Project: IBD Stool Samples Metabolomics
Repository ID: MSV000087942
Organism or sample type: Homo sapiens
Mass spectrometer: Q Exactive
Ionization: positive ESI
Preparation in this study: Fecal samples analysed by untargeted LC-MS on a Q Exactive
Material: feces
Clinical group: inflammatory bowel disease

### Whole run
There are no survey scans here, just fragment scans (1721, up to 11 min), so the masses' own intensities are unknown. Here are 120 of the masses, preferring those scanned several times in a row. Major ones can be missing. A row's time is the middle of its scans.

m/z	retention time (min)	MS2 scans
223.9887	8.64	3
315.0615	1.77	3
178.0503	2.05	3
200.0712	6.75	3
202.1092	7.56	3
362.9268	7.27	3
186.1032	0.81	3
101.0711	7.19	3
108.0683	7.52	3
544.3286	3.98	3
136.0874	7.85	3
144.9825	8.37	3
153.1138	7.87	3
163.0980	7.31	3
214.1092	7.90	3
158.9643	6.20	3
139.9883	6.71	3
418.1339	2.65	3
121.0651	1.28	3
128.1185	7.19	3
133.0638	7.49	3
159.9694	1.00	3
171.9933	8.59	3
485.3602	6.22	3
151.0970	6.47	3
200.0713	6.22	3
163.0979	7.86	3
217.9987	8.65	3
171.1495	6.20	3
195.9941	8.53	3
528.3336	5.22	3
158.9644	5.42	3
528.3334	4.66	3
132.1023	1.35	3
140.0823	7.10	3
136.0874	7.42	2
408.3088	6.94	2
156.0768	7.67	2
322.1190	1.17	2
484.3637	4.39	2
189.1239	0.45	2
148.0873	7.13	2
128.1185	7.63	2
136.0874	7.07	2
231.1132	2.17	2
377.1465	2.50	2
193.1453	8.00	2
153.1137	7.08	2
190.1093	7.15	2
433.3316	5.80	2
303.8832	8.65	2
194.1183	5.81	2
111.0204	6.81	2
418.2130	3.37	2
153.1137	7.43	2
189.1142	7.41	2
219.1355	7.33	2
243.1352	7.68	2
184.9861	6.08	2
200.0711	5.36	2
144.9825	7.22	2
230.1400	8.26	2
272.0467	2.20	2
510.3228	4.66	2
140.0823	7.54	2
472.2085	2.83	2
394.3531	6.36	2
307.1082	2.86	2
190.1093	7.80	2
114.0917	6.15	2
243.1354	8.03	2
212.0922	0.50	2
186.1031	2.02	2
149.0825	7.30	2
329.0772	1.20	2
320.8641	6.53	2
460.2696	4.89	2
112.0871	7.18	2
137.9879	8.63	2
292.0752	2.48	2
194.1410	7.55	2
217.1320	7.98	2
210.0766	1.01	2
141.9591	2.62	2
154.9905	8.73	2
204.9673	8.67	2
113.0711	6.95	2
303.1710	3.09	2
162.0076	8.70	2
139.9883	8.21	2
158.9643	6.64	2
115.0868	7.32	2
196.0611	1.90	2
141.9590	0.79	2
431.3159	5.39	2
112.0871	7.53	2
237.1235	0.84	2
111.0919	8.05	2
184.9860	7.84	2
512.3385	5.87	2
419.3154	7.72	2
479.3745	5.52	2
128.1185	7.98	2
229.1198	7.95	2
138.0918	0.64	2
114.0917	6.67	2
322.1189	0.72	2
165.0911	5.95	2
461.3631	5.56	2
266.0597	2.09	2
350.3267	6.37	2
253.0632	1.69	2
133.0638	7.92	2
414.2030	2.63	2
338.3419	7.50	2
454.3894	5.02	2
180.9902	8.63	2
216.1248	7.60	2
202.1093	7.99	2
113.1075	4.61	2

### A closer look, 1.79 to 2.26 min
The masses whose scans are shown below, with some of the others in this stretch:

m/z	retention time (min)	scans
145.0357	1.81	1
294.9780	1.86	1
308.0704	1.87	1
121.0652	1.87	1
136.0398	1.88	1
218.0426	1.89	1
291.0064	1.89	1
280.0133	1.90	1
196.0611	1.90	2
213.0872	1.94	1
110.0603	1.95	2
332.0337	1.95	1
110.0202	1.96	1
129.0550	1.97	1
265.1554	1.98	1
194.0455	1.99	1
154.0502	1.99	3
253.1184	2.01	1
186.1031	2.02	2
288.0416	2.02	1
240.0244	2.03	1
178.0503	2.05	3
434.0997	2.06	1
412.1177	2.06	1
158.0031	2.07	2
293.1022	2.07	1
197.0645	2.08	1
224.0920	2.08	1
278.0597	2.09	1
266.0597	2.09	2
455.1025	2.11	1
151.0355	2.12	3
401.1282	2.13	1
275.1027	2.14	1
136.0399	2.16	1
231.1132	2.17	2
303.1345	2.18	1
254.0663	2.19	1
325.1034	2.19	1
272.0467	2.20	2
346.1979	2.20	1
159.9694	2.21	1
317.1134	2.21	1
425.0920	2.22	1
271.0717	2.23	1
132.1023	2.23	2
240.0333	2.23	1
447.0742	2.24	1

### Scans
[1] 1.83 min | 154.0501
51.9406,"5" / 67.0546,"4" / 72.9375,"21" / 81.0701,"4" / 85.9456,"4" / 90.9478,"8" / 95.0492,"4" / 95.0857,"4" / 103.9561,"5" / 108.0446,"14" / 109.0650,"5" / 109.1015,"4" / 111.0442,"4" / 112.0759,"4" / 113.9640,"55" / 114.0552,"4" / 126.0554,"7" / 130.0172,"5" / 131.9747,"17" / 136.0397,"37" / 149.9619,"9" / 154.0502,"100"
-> Likely formula C7H7NO3 ([M+H]+, ion C7H8NO3+).

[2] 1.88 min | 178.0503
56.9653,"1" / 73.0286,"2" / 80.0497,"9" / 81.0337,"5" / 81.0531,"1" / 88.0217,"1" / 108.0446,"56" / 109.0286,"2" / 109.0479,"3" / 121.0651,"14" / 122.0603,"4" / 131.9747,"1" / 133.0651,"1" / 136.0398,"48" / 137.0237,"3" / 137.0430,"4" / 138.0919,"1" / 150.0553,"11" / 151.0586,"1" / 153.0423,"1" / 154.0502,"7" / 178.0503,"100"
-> Composition C9H8NO3+; not identified further. Class: Benzene and substituted derivatives. May be an in-source fragment.
Fragment ions: m/z 80.0497 C5H6N+ (C4H2O3 lost); m/z 81.0337 C5H5O+ (C4H3NO2 lost); m/z 108.0446 C6H6NO+ (C3H2O2 lost); m/z 122.0603 C7H8NO+ (C2O2 lost); m/z 136.0398 C7H6NO2+ (C2H2O lost); m/z 137.0237 C7H5O3+ (C2H3N lost); m/z 150.0553 C8H8NO2+ (CO lost); m/z 178.0503 precursor

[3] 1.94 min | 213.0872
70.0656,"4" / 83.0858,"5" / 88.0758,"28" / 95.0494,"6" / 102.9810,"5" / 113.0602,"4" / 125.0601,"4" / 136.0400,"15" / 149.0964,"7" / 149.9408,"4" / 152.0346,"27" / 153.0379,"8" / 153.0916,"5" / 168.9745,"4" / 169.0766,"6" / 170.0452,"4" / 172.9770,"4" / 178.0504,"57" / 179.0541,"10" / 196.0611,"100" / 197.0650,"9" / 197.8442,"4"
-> Likely N-Acetyl Mesalazine, CC(=O)Nc1ccc(O)c(C(=O)O)c1 (C9H9NO4, [M+NH4]+). Class: Benzene and substituted derivatives.
Possible structures for C9H9NO4 [M+NH4]+ (probability): N-Acetyl Mesalazine, CC(=O)Nc1ccc(O)c(C(=O)O)c1 0.81; 5-acetyl-2-amino-4-hydroxybenzoic acid, CC(=O)c1cc(C(=O)O)c(N)cc1O 0.03; not listed 0.16
Fragment ions: m/z 70.0656 C4H8N+; m/z 83.0858 C6H11+; m/z 88.0758 C4H10NO+; m/z 95.0494 C6H7O+; m/z 113.0602 C6H9O2+; m/z 125.0601 C7H9O2+ (C2H4N2O2 lost); m/z 136.0400 C7H6NO2+ (C2H7NO2 lost); m/z 152.0346 C7H6NO3+ (*Nc1ccc(O)c(C(=O)O)c1); m/z 178.0504 C9H8NO3+ (H2O + NH3 lost); m/z 196.0611 C9H10NO4+ (NH3 lost)

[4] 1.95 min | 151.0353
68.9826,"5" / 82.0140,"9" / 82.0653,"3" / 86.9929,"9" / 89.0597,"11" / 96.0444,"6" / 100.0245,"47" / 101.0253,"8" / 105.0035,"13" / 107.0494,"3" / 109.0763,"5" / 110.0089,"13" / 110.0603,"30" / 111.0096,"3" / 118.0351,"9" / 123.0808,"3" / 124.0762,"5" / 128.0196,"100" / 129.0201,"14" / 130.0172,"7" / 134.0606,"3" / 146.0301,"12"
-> Likely magnesium adduct ion: MgC5H7N2O2+. A better scan would help confirm this.

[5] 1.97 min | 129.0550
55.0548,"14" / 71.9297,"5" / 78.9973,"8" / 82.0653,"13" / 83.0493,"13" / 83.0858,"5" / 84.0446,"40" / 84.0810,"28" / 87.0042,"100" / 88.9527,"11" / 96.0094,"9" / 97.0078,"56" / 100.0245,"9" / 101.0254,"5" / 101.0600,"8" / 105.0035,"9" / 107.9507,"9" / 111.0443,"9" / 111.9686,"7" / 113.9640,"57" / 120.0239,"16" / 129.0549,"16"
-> Precursor loses CH2O2 to 83.0493, C2H2O3 to 55.0548. Low-mass fragments fit 111.0443 C6H7O2+, 101.0600 C5H9O2+, 84.0446 C4H6NO+, 83.0493 C5H7O+, 55.0548 C4H7+. Often a marker: 84.0446 (glutamate or glutamine fragment); isomers are possible.

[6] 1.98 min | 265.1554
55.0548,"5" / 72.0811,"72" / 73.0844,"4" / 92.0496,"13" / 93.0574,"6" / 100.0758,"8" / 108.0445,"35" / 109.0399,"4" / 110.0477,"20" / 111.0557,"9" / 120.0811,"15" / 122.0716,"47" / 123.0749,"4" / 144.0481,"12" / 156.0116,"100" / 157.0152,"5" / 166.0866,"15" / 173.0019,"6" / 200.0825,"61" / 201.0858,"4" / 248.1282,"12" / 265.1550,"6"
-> Best ion formula, uncertain: C14H21N2O3+. A better scan would help confirm this.

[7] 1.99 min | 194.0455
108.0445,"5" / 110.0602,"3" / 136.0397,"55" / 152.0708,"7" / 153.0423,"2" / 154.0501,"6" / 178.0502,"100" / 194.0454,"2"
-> Likely formula C9H7NO4 ([M+H]+, ion C9H8NO4+).

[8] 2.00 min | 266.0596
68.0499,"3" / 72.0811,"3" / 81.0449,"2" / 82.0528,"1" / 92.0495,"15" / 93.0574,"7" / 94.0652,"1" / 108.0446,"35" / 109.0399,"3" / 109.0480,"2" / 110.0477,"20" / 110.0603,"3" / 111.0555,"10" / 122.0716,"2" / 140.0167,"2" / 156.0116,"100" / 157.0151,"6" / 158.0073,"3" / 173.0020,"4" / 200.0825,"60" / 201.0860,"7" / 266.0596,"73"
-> Likely formula C11H11N3O3S ([M+H]+, ion C11H12N3O3S+). Class: Benzene and substituted derivatives.
Possible structures for C11H11N3O3S [M+H]+ (probability): 5-Hydroxysulfapyridine, Nc1ccc(S(=O)(=O)Nc2ccc(O)cn2)cc1 0.28; Nc1ccc(S(=O)(=O)Nc2ncccc2O)cc1 (in silico) 0.05; not listed 0.67
Fragment ions: m/z 92.0495 C6H6N+; m/z 108.0446 C6H6NO+; m/z 110.0477 C5H6N2O+•; m/z 111.0555 C5H7N2O+; m/z 156.0116 C6H6NO2S+; m/z 173.0020 C5H5N2O3S+ (C6H7N lost); m/z 200.0825 C11H10N3O+ (H2O2S lost); m/z 266.0596 precursor

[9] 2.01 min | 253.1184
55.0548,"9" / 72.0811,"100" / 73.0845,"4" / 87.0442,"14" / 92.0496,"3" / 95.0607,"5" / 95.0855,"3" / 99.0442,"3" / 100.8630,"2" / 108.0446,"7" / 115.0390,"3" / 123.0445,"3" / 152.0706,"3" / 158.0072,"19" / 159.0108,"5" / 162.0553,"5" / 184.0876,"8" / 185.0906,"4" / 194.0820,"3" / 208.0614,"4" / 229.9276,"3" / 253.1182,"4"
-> Likely formula C12H16N2O4 ([M+H]+, ion C12H17N2O4+).
Fragment ions: m/z 55.0548 C4H7+; m/z 72.0811 C4H10N+; m/z 87.0442 C4H7O2+; m/z 95.0607 C5H7N2+; m/z 108.0446 C6H6NO+; m/z 162.0553 C9H8NO2+ (C3H9NO2 lost); m/z 253.1182 precursor

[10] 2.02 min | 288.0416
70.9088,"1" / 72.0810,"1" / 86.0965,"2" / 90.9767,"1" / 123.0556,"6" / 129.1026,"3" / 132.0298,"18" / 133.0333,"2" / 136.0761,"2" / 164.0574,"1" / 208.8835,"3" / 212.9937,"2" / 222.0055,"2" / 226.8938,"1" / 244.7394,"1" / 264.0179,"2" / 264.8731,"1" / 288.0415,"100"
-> Elutes with scan 8, and the two masses fit one molecule, C11H11N3O3S, as [M+H]+ there and [M+Na]+ here. That would make the ion C11H11N3NaO3S+.
Fragment ions: m/z 123.0556 C6H7N2O+; m/z 132.0298 C5H5N2NaO+•; m/z 136.0761 C8H10NO+; m/z 288.0415 precursor

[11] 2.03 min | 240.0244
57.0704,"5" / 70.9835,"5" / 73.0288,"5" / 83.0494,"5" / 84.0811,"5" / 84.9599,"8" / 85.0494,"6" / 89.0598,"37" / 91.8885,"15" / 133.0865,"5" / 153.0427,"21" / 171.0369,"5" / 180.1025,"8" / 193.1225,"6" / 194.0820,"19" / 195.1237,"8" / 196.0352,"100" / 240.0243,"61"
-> Precursor loses CO2 to 196.0352.

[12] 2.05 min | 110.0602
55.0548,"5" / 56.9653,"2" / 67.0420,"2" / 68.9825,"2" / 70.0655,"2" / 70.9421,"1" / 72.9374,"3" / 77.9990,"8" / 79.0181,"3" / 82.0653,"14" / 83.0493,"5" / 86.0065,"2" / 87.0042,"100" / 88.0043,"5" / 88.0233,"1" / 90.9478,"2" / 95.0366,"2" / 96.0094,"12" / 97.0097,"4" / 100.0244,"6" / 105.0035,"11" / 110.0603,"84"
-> Composition C6H8NO+; not identified further. A better scan would help confirm this. Some main peaks are unassigned, so the spectrum may be mixed.

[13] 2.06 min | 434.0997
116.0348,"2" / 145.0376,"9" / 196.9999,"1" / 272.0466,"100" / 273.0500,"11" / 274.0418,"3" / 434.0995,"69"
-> Likely formula C17H21N3O7S ([M+Na]+, ion C17H21N3NaO7S+). This ion alone may not settle the call.
Fragment ions: m/z 145.0376 C6H6N2NaO+; m/z 272.0466 C11H11N3NaO2S+; m/z 434.0995 precursor

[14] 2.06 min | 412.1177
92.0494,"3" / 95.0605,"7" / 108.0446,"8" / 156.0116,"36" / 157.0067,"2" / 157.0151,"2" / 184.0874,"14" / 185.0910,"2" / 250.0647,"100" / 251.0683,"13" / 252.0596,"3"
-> Elutes with scan 13, and the two masses fit one molecule, C17H21N3O7S, as [M+Na]+ there and [M+H]+ here. That would make the ion C17H22N3O7S+.
Possible structures for C17H21N3O7S [M+H]+ (probability): O=S(=O)(Nc1ccccn1)c1ccc(NC2OC(CO)C(O)C(O)C2O)cc1 0.25; Nc1ccc(S(=O)(=O)N(c2ccccn2)C2OC(CO)C(O)C(O)C2O)cc1 (in silico) 0.05; not listed 0.70
Fragment ions: m/z 95.0605 C5H7N2+; m/z 108.0446 C6H6NO+; m/z 156.0116 C6H6NO2S+; m/z 184.0874 C11H10N3+; m/z 250.0647 C11H12N3O2S+

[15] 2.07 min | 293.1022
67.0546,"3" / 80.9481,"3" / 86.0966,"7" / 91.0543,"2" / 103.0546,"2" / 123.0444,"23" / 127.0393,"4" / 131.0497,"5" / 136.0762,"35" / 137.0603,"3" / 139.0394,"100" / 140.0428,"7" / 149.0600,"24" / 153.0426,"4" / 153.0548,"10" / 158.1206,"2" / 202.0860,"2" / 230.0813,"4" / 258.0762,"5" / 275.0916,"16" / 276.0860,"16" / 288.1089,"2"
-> Tentatively Oc1cc(O)c(CC(O)Cc2ccc(O)c(O)c2)c(O)c1 (C15H16O6, [M+H]+).
Possible structures for C15H16O6 [M+H]+ (probability): Oc1cc(O)c(CC(O)Cc2ccc(O)c(O)c2)c(O)c1 0.64; Oc1cc(O)c(CCC(O)c2cccc(O)c2O)c(O)c1 0.05; Oc1cc(O)cc(CC(O)Cc2c(O)cc(O)cc2O)c1 0.04; not listed 0.27
Fragment ions: m/z 123.0444 C7H7O2+; m/z 127.0393 C6H7O3+; m/z 131.0497 C9H7O+; m/z 139.0394 C7H7O3+; m/z 149.0600 C9H9O2+; m/z 153.0548 C8H9O3+; m/z 275.0916 C15H15O5+ (H2O lost)

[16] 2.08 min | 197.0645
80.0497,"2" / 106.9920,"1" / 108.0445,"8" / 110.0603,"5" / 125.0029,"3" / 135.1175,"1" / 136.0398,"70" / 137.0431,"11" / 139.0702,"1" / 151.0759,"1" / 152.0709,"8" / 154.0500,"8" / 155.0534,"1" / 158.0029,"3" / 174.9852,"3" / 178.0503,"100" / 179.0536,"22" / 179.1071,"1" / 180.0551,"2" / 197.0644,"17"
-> Likely N-Acetyl Mesalazine, CC(=O)Nc1ccc(O)c(C(=O)O)c1 (C9H9NO4, [M+H]+). The selected precursor is its M+1 isotope peak.

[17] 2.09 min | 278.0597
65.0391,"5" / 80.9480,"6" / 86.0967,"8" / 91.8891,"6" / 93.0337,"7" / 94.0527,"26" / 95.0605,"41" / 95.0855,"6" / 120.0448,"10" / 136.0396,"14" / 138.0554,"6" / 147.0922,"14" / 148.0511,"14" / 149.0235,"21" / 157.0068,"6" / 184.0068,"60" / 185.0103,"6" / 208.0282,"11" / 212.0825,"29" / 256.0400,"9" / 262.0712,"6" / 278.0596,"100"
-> Likely formula C12H11N3O3S ([M+H]+, ion C12H12N3O3S+). Class: Benzene and substituted derivatives.
Possible structures for C12H11N3O3S [M+H]+ (probability): N-[4-(pyridin-2-ylsulfamoyl)phenyl]formamide, O=CNc1ccc(S(=O)(=O)Nc2ccccn2)cc1 (in silico) 0.21; not listed 0.79
Fragment ions: m/z 65.0391 C5H5+; m/z 93.0337 C6H5O+; m/z 94.0527 C5H6N2+•; m/z 95.0605 C5H7N2+; m/z 120.0448 C7H6NO+; m/z 136.0396 C7H6NO2+; m/z 138.0554 C7H8NO2+; m/z 147.0922 C9H11N2+; m/z 148.0511 C7H6N3O+; m/z 149.0235 C8H5O3+; m/z 157.0068 C5H5N2O2S+; m/z 184.0068 C7H6NO3S+ (C5H6N2 lost); m/z 212.0825 C12H10N3O+ (H2O2S lost); m/z 278.0596 precursor

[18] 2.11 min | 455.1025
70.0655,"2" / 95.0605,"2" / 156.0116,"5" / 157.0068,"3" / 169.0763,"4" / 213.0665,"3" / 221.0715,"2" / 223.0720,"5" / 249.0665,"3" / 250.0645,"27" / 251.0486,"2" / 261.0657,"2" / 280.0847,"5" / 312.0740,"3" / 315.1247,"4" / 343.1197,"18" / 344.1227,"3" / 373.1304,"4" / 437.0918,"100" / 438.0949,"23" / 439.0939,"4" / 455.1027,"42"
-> Precursor loses H2O to 437.0918. Ranked ion formulas (unconfirmed): C21H19N4O6S+, score 0.45.

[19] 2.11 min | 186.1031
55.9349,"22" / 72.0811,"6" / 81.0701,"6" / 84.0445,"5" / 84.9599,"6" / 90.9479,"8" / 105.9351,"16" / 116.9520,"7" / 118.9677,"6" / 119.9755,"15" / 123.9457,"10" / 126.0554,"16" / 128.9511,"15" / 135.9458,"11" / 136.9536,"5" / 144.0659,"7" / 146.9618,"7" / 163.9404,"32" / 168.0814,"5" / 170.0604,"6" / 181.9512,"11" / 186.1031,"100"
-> Low-mass fragments fit 81.0701 C6H9+, 72.0811 C4H10N+.

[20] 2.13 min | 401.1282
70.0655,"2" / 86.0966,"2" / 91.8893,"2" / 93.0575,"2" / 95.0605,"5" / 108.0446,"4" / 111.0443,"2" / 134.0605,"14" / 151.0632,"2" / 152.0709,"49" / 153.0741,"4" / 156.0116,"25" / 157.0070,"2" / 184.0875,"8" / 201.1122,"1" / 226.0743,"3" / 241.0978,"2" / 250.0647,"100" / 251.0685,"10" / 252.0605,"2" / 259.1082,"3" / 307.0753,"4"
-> Likely formula C19H20N4O4S ([M+H]+, ion C19H21N4O4S+).
Possible structures for C19H20N4O4S [M+H]+ (probability): Cc1ncc(CO)c(CNc2ccc(S(=O)(=O)Nc3ccccn3)cc2)c1O (in silico) 0.22; not listed 0.78
Fragment ions: m/z 95.0605 C5H7N2+; m/z 108.0446 C6H6NO+; m/z 134.0605 C8H8NO+; m/z 152.0709 C8H10NO2+; m/z 156.0116 C6H6NO2S+; m/z 184.0875 C11H10N3+; m/z 250.0647 C11H12N3O2S+

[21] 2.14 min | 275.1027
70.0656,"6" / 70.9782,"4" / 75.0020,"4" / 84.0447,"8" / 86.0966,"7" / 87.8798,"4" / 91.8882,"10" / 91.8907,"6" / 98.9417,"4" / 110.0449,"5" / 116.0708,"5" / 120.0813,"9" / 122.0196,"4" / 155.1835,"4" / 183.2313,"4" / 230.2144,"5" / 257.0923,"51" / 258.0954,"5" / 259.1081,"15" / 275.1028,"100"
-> Best ion formula, uncertain: C14H15N2O4+.
Fragment ions: m/z 70.0656 C4H8N+; m/z 84.0447 C4H6NO+; m/z 110.0449 C2H8NO4+; m/z 116.0708 C5H10NO2+; m/z 120.0813 C8H10N+; m/z 257.0923 C14H13N2O3+ (H2O lost); m/z 275.1028 precursor

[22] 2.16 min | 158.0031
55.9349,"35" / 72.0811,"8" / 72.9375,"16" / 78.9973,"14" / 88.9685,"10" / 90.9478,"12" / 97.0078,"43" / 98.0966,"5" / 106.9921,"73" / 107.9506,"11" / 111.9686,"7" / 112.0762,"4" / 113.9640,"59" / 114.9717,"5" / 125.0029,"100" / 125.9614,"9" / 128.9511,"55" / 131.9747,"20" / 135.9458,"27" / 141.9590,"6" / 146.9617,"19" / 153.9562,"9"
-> Likely iron adduct ion: FeC5H10O2+. A better scan would help confirm this.

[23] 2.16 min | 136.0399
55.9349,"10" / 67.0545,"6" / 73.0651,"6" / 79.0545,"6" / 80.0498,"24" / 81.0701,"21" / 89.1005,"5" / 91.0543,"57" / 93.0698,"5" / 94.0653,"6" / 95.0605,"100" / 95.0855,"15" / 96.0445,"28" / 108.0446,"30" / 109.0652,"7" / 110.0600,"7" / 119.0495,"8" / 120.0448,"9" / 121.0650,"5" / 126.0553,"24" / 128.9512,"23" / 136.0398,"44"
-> Best ion formula, uncertain: C7H6NO2+.

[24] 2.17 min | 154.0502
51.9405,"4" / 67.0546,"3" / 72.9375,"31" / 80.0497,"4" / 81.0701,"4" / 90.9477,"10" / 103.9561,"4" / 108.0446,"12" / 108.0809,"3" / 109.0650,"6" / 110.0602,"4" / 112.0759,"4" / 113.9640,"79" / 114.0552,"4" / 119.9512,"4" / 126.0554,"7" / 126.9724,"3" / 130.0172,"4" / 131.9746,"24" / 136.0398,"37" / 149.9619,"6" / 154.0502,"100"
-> Likely formula C7H7NO3 ([M+H]+, ion C7H8NO3+).

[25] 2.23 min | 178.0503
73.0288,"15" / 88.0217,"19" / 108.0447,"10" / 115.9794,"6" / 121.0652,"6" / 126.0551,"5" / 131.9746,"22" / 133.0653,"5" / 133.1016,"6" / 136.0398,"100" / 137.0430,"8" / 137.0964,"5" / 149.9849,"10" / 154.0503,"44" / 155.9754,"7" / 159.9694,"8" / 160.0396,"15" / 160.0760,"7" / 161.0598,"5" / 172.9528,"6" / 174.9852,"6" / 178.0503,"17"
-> Composition C9H8NO3+; not identified further. Class: Benzene and substituted derivatives.
Possible structures for C9H9NO4 [M+H-H2O]+ (probability): N-Acetyl Mesalazine, CC(=O)Nc1ccc(O)c(C(=O)O)c1 0.23; 3-acetamido-2-hydroxybenzoic acid, CC(=O)Nc1cccc(C(=O)O)c1O 0.15; not listed 0.62
Fragment ions: m/z 73.0288 C3H5O2+; m/z 108.0447 C6H6NO+ (C3H2O2 lost); m/z 136.0398 C7H6NO2+ (C2H2O lost); m/z 160.0396 C9H6NO2+ (H2O lost); m/z 178.0503 precursor

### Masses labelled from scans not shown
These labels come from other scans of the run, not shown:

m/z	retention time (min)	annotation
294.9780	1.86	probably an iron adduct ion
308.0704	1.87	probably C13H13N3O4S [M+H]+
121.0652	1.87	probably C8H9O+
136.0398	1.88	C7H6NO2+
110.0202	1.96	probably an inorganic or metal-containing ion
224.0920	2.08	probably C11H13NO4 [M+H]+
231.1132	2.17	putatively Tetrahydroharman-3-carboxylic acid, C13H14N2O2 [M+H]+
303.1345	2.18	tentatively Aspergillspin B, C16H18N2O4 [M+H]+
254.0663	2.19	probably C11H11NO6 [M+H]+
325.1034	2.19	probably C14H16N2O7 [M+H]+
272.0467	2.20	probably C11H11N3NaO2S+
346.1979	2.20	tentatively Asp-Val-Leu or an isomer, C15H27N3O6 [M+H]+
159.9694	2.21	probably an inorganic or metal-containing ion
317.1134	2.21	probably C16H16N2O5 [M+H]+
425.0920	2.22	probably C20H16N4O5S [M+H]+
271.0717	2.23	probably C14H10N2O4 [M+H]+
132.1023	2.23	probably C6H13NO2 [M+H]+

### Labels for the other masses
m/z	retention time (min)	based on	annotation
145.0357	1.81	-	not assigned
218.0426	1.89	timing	probably [M+Na]+ of the molecule that gives 213.0872 (likely N-Acetyl Mesalazine)
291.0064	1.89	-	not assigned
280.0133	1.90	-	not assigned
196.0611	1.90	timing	probably [M+H]+ of the molecule that gives 213.0872 (likely N-Acetyl Mesalazine)
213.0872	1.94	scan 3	likely N-Acetyl Mesalazine, C9H9NO4 [M+NH4]+
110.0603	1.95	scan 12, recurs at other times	probably C6H8NO+ (the spectrum may be mixed) (perhaps background, or a peak's tail)
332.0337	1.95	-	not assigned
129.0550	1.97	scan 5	not assigned
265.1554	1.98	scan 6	tentatively C14H21N2O3+
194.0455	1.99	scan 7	probably C9H7NO4 [M+H]+
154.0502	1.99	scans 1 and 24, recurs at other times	probably C7H7NO3 [M+H]+ (perhaps background, or a peak's tail)
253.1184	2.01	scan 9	probably C12H16N2O4 [M+H]+
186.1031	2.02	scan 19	not assigned
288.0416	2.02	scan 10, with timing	probably [M+Na]+ of the molecule that gives 266.0597 (C11H11N3O3S)
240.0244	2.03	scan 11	not assigned
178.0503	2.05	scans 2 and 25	C9H8NO3+
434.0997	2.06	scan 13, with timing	probably [M+Na]+ of the molecule that gives 412.1177 (C17H21N3O7S)
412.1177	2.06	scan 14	probably C17H21N3O7S [M+H]+
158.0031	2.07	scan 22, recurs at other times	probably an iron adduct ion (perhaps background, or a peak's tail)
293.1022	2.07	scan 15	tentatively Oc1cc(O)c(CC(O)Cc2ccc(O)c(O)c2)c(O)c1, C15H16O6 [M+H]+
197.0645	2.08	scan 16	perhaps an isotope peak of C9H10NO4+
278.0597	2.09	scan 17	probably C12H11N3O3S [M+H]+
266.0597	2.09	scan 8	probably C11H11N3O3S [M+H]+
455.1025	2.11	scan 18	not assigned
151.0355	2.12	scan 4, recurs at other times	probably a magnesium adduct ion (perhaps background, or a peak's tail)
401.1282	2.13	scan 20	probably C19H20N4O4S [M+H]+
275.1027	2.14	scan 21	tentatively C14H15N2O4+
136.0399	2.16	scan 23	tentatively C7H6NO2+
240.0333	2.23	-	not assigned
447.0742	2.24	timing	probably [M+Na]+ of the molecule that gives 425.0920 (C20H16N4O5S)

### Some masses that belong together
- At 1.94 min, 3 masses probably come from one molecule, likely N-Acetyl Mesalazine (C9H9NO4): 213.0872 [M+NH4]+, 196.0611 [M+H]+ and 218.0426 [M+Na]+.
- At 2.06 min, 2 masses probably come from one molecule, C17H21N3O7S: 412.1177 [M+H]+ and 434.0997 [M+Na]+.
- At 2.09 min, 2 masses probably come from one molecule, C11H11N3O3S: 266.0597 [M+H]+ and 288.0416 [M+Na]+.
- At 2.22 min, 2 masses probably come from one molecule, C20H16N4O5S: 425.0920 [M+H]+ and 447.0742 [M+Na]+.